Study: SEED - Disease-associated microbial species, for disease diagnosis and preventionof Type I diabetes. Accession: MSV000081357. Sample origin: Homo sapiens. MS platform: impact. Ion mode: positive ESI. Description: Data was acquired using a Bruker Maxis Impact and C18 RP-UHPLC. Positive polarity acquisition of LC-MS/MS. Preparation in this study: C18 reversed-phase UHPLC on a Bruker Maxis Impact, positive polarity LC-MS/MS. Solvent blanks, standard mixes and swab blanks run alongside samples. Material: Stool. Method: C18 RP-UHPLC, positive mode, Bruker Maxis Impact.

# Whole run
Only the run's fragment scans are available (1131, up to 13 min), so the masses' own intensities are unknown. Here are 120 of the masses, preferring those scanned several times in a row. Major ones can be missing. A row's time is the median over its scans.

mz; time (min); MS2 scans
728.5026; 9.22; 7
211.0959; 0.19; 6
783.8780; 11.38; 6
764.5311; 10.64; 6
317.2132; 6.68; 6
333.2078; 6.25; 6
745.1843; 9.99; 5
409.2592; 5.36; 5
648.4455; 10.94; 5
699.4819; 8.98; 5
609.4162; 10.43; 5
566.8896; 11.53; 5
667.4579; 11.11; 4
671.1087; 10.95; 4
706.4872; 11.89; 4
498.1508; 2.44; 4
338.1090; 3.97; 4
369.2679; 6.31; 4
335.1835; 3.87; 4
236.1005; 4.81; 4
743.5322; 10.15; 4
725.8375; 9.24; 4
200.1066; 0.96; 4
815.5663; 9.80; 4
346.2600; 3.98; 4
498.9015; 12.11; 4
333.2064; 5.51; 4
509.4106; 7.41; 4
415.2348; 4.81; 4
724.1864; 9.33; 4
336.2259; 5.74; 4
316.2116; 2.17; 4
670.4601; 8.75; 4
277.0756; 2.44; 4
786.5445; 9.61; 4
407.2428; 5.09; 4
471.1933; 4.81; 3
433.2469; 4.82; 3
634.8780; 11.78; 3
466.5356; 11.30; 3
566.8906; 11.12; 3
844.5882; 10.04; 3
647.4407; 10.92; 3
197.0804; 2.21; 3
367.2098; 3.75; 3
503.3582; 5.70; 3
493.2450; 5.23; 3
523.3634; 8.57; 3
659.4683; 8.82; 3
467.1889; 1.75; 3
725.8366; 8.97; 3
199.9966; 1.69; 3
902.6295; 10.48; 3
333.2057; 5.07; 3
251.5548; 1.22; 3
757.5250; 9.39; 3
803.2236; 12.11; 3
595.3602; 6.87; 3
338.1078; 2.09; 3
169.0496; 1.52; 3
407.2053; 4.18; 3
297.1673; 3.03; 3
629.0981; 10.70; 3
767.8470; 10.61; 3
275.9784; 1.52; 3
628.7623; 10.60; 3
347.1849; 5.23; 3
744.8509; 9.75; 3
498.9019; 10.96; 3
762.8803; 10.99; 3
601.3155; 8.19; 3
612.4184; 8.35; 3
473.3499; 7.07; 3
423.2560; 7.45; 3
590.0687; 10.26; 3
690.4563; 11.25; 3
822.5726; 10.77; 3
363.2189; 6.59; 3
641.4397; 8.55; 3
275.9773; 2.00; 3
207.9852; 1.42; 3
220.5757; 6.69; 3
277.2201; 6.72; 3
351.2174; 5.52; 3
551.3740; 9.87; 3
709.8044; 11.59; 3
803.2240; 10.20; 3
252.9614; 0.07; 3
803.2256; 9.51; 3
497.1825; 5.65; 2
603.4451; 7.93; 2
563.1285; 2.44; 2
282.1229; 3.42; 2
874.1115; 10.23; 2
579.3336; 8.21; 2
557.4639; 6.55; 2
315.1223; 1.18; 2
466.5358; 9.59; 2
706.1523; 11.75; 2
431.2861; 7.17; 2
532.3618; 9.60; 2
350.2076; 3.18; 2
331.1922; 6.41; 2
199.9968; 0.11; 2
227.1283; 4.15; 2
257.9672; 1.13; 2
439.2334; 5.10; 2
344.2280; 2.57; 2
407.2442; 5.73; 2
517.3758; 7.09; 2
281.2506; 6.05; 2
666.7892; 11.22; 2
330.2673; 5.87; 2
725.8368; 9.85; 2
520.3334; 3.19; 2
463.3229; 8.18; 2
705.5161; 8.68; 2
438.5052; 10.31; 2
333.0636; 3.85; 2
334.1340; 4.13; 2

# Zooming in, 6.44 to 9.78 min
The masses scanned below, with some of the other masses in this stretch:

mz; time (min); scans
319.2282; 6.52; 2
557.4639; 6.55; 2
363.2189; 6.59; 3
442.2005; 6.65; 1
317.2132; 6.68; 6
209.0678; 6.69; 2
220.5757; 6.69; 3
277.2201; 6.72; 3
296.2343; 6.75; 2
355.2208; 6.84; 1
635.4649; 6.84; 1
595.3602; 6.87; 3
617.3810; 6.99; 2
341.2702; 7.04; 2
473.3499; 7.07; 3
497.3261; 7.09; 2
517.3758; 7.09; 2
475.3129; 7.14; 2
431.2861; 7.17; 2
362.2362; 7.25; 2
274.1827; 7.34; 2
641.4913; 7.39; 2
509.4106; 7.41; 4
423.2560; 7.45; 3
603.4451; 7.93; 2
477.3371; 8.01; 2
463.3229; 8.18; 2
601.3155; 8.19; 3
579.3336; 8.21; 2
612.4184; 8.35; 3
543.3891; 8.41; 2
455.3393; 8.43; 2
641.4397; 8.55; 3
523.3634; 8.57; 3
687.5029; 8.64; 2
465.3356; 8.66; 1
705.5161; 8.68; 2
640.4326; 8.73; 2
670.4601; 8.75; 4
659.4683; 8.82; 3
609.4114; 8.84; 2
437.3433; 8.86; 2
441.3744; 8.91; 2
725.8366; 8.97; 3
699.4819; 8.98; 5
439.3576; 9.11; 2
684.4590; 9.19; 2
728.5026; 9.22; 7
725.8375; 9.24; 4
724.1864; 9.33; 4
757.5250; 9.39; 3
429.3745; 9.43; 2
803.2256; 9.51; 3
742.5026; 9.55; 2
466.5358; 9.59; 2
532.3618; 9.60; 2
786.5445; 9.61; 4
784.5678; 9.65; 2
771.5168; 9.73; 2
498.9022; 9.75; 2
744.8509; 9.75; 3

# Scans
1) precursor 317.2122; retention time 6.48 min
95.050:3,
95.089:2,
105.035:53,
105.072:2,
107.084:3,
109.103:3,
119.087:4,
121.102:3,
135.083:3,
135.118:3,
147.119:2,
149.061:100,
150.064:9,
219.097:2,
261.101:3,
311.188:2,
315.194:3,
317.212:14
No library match. Candidate ion formulas, none certain: C18H30NaO3+, score 0.08.

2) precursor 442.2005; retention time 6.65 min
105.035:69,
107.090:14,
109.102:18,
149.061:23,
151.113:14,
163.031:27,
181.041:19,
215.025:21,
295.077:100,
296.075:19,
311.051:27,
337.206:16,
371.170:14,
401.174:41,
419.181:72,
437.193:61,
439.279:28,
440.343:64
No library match. No formula scored well.

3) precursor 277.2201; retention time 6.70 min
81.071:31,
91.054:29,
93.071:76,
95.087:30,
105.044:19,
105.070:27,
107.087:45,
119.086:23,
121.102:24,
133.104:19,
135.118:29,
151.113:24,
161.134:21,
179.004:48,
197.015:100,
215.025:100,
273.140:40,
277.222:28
Ion formula C18H29O2+; adduct and structure open.

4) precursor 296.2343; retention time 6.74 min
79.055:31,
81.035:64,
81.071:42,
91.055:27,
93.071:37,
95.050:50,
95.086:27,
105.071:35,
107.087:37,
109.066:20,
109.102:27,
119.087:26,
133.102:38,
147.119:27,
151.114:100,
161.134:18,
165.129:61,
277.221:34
A weak lead: FA 18:3;O, C18H30O3, [M+H]+. What was isolated is the M+1 isotope of that ion. Confidence 0.58.

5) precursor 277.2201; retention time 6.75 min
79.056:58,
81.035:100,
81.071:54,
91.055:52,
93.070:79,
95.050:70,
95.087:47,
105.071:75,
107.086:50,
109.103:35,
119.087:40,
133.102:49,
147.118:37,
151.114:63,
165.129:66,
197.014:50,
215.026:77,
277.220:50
Ion formula C18H29O2+; adduct and structure open. This scan alone may not settle the call. Confidence 0.95.
Assigned peaks:
m/z 79.056 C6H7+
m/z 81.035 C5H5O+
m/z 81.071 C6H9+
m/z 91.055 C7H7+
m/z 93.070 C7H9+
m/z 95.050 C6H7O+
m/z 95.087 C7H11+
m/z 105.071 C8H9+
m/z 107.086 C8H11+
m/z 109.103 C8H13+
m/z 119.087 C9H11+
m/z 133.102 C10H13+
m/z 147.118 C11H15+
m/z 165.129 C11H17O+
m/z 277.220 C18H29O2+ (precursor)

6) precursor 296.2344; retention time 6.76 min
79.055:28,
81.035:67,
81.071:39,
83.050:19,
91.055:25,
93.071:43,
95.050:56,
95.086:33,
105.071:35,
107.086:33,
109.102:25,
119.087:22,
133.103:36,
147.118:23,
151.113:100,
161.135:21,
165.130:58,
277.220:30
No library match. Candidate ion formulas, none certain: C16H30N3O2+, score 0.72. If right, neutral C16H29N3O2, [M+H]+. If C16H30N3O2+: fragments: 165.130 C11H17O+, 151.113 C10H15O+, 147.118 C11H15+, 133.103 C10H13+, 119.087 C9H11+, 109.102 C8H13+, 107.086 C8H11+, 105.071 C8H9+, 95.086 C7H11+, 95.050 C6H7O+, 93.071 C7H9+, 91.055 C7H7+, 83.050 C5H7O+, 81.071 C6H9+, 81.035 C5H5O+, 79.055 C6H7+.

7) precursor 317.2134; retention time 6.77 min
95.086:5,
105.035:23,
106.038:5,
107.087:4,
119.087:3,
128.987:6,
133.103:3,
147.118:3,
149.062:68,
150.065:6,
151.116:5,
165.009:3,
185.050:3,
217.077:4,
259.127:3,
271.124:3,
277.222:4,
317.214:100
Ion formula probably C20H29O3+.

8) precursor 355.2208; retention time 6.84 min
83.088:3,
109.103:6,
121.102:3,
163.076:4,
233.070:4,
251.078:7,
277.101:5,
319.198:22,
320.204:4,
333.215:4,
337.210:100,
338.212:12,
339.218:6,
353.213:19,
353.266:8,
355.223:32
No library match. No formula scored well. Precursor loses H2O to 337.210, 2 H2O to 319.198.

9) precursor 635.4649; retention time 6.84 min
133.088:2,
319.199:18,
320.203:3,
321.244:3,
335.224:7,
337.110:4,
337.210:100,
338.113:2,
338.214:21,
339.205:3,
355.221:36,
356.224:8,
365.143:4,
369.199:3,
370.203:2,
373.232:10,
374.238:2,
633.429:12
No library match. Candidate ion formulas, none certain: C36H63N2O7+, score 0.61. If right, neutral C36H62N2O7, [M+H]+. If C36H63N2O7+: assigned product ions: 373.232 C18H33N2O6+, 355.221 C18H31N2O5+, 337.210 C18H29N2O4+, 335.224 C20H31O4+.

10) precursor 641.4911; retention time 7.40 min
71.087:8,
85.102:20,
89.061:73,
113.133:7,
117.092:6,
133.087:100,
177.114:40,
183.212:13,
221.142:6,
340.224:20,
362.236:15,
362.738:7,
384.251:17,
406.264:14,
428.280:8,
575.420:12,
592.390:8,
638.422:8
Ion formula probably C33H69O11+. This ion alone may not settle the call. Confidence 0.53.
Assigned peaks:
m/z 71.087 C5H11+
m/z 85.102 C6H13+
m/z 89.061 C4H9O2+
m/z 113.133 C8H17+
m/z 117.092 C6H13O2+
m/z 133.087 C6H13O3+
m/z 177.114 C8H17O4+
m/z 183.212 C13H27+
m/z 575.420 C31H59O9+

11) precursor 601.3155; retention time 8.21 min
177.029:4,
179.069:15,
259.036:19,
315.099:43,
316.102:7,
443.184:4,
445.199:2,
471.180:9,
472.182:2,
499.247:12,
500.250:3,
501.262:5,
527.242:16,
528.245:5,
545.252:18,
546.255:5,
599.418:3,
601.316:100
Ion C28H51NaO10P+, likely [M+Na]+ of C28H51O10P; structure open. This scan alone may not settle the call. Confidence 0.75.
Assigned peaks:
m/z 471.180 C20H33NaO9P+
m/z 527.242 C24H41NaO9P+
m/z 545.252 C24H43NaO10P+
m/z 601.316 C28H51NaO10P+ (precursor)

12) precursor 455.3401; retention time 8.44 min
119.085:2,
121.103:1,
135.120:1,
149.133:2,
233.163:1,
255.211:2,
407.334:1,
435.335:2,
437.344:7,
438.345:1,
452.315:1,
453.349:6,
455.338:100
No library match. No formula scored well. Precursor loses HF to 435.335, CH4S to 407.334. Low-mass fragments fit 121.103 C9H13+.

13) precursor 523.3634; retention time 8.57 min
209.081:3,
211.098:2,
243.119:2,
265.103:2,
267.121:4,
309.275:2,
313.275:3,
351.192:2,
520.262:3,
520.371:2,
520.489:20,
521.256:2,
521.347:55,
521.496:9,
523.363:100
Ion formula probably C28H52NaO7+. This scan alone may not settle the call.

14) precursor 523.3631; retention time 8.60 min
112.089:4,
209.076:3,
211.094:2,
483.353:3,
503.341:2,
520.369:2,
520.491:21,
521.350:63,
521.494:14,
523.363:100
Ion formula probably C28H52NaO7+. This scan alone may not settle the call.

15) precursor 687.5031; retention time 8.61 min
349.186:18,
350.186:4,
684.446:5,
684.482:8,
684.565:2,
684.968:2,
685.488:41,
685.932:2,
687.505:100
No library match. Candidate ion formulas, none certain: C38H71O10+, score 0.09.

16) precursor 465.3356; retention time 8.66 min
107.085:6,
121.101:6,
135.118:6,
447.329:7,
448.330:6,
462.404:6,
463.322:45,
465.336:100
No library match. Candidate ion formulas, none certain: C31H45O3+, score 0.53; C24H50O6P+, score 0.40. If right, neutral C31H44O3, [M+H]+. If C31H45O3+: assigned ions: 447.329 C31H43O2+, 135.118 C10H15+, 121.101 C9H13+, 107.085 C8H11+.

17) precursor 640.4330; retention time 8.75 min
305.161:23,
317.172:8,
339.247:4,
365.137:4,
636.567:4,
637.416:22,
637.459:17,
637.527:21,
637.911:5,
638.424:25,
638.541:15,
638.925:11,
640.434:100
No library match. Candidate ion formulas, none certain: C35H63NO7P+, score 0.14.

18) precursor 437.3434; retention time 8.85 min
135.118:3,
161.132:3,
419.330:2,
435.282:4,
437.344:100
Ion formula probably C30H45O2+. Confidence 0.62.
Assigned peaks:
m/z 135.118 C10H15+
m/z 161.132 C12H17+
m/z 419.330 C30H43O+
m/z 437.344 C30H45O2+ (precursor)

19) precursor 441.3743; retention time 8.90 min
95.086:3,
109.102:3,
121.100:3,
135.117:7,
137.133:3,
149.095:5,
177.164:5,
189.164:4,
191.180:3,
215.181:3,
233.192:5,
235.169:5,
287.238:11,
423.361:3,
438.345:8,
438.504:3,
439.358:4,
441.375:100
Formula C30H48O2, ion [M+H]+. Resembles 11-oxo-alpha-amyrin (CC1CCC2(C)CCC3(C)C(=CC(=O)C4C5(C)CCC(O)C(C)(C)C5CCC43C)C2C1C) but not peak for peak; possibly an isomer. (Lipids and lipid-like molecules > Prenol lipids).
Assigned peaks:
m/z 95.086 C7H11+
m/z 109.102 C8H13+
m/z 121.100 C9H13+
m/z 135.117 C10H15+
m/z 137.133 C10H17+
m/z 149.095 C10H13O+
m/z 177.164 C13H21+
m/z 189.164 C14H21+
m/z 191.180 C14H23+
m/z 215.181 C16H23+
m/z 233.192 C16H25O+
m/z 235.169 C15H23O2+
m/z 287.238 C20H31O+
m/z 423.361 C30H47O+
m/z 441.375 C30H49O2+ (precursor)

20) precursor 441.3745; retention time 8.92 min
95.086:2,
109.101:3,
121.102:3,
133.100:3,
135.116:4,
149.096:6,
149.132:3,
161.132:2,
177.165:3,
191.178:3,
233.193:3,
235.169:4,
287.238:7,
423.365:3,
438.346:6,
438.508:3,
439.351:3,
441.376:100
Tentative: 11-oxo-alpha-amyrin (C30H48O2, [M+H]+), CC1CCC2(C)CCC3(C)C(=CC(=O)C4C5(C)CCC(O)C(C)(C)C5CCC43C)C2C1C, or a close isomer.
Assigned peaks:
m/z 95.086 C7H11+
m/z 109.101 C8H13+
m/z 121.102 C9H13+
m/z 133.100 C10H13+
m/z 135.116 C10H15+
m/z 149.096 C10H13O+
m/z 149.132 C11H17+
m/z 161.132 C12H17+
m/z 177.165 C13H21+
m/z 191.178 C14H23+
m/z 233.193 C16H25O+
m/z 235.169 C15H23O2+
m/z 287.238 C20H31O+
m/z 423.365 C30H47O+
m/z 441.376 C30H49O2+ (precursor)

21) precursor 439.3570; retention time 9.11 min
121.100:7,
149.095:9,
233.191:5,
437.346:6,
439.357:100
Ion formula C30H47O2+; adduct and structure open. Confidence 0.91.
Structure candidates for C30H46O2 [M+H]+, most likely first:
Tetrabutyl ethylidenebisphenol, CC(c1cc(C(C)(C)C)cc(C(C)(C)C)c1O)c1cc(C(C)(C)C)cc(C(C)(C)C)c1O, p=14%
CC(C)C1=C2C3CCC4C5(C)CCC(=O)C(C)(C)C5CCC4(C)C3(C)CCC2(C)CC1=O, p=4%
2,4-dibutyl-6-[1-(3,5-dibutyl-2-hydroxyphenyl)ethyl]phenol, CCCCc1cc(CCCC)c(O)c(C(C)c2cc(CCCC)cc(CCCC)c2O)c1, p=3%
other, p=79%
Assigned peaks:
m/z 121.100 C9H13+
m/z 149.095 C10H13O+
m/z 233.191 C16H25O+
m/z 439.357 C30H47O2+ (precursor)

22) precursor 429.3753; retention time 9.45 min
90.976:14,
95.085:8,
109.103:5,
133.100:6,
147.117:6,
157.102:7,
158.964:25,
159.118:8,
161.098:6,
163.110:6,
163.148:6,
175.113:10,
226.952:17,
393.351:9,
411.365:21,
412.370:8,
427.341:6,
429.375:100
Ion C29H49O2+, likely [M+H]+ of C29H48O2; structure open. Confidence 0.88. Likely class: Steroids and steroid derivatives.
Structure candidates for C29H48O2 [M+H]+, most likely first:
CCC(CCC(C)C1CCC2C3C(=O)C=C4CC(O)CCC4(C)C3CCC12C)C(C)C, p=38%
6alpha-hydroxystigmast-4-en-3-one, CCC(CCC(C)C1CCC2C3CC(O)C4=CC(=O)CCC4(C)C3CCC12C)C(C)C, p=9%
CCC(CCC(C)C1CCC2C3C(C=O)=C4CC(O)CCC4(C)C3CCC12C)C(C)C, p=8%
CC(=O)C1C=C2CC(O)CCC2(C)C2CCC3(C)C(C(C)CCCC(C)C)CCC3C12, p=4%
other, p=41%
Assigned peaks:
m/z 95.085 C7H11+
m/z 133.100 C10H13+
m/z 147.117 C11H15+
m/z 157.102 C12H13+
m/z 159.118 C12H15+
m/z 161.098 C11H13O+
m/z 163.110 C11H15O+
m/z 163.148 C12H19+
m/z 175.113 C12H15O+
m/z 393.351 C29H45+
m/z 411.365 C29H47O+
m/z 429.375 C29H49O2+ (precursor)

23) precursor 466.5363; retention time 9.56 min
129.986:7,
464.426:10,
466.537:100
Ion formula probably C32H68N+. This scan alone may not settle the call.

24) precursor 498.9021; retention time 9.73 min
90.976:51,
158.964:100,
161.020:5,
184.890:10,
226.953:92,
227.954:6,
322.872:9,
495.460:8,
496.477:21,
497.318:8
Reads as salt cluster ion. Confidence 0.96.

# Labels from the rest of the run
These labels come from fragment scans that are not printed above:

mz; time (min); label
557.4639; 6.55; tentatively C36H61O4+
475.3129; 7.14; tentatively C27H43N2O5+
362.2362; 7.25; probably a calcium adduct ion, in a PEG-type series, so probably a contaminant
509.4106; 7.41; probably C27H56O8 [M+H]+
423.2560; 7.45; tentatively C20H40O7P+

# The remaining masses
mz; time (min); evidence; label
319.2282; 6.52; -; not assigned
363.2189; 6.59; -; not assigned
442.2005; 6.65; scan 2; not assigned
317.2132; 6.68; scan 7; tentatively C20H29O3+
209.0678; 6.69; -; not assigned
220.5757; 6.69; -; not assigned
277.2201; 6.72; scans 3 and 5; probably C18H29O2+
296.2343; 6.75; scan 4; perhaps an isotope peak of C18H31O3+
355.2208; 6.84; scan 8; not assigned
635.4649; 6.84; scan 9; not assigned
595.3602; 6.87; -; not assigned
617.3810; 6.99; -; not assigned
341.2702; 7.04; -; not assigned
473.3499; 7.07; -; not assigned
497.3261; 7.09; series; likely an ethoxylated polymer, one of a series with steps of C2H4O
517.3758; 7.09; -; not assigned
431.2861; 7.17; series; likely an ethoxylated polymer, one of a series with steps of C2H4O
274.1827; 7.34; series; likely an ethoxylated polymer, one of a series with steps of C2H4O
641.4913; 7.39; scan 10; tentatively C33H69O11+
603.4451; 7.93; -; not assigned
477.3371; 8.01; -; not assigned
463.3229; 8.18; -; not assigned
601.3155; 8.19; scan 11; probably C28H51O10P [M+Na]+
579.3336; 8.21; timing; probably [M+H]+ of the molecule that gives 601.3155 (C28H51O10P)
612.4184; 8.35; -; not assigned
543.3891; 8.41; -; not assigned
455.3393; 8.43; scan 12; not assigned
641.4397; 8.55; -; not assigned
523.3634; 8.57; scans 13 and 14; tentatively C28H52NaO7+
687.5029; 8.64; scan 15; not assigned
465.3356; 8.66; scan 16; not assigned
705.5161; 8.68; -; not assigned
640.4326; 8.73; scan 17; not assigned
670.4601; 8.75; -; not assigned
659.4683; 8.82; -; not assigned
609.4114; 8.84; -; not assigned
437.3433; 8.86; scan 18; tentatively C30H45O2+
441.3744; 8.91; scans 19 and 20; tentatively 11-oxo-alpha-amyrin or an isomer, C30H48O2 [M+H]+
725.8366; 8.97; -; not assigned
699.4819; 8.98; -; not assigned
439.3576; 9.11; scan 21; C30H47O2+
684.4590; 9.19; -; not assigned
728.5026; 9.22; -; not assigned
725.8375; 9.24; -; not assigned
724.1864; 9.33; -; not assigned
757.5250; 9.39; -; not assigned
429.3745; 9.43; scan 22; probably C29H48O2 [M+H]+
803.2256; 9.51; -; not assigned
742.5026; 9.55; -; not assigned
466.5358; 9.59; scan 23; tentatively C32H68N+
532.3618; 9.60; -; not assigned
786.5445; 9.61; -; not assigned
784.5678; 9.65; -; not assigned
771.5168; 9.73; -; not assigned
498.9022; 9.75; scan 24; probably a salt cluster ion
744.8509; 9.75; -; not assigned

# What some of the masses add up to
- At 8.19 min, 2 masses probably come from one molecule, C28H51O10P: 601.3155 [M+Na]+ and 579.3336 [M+H]+.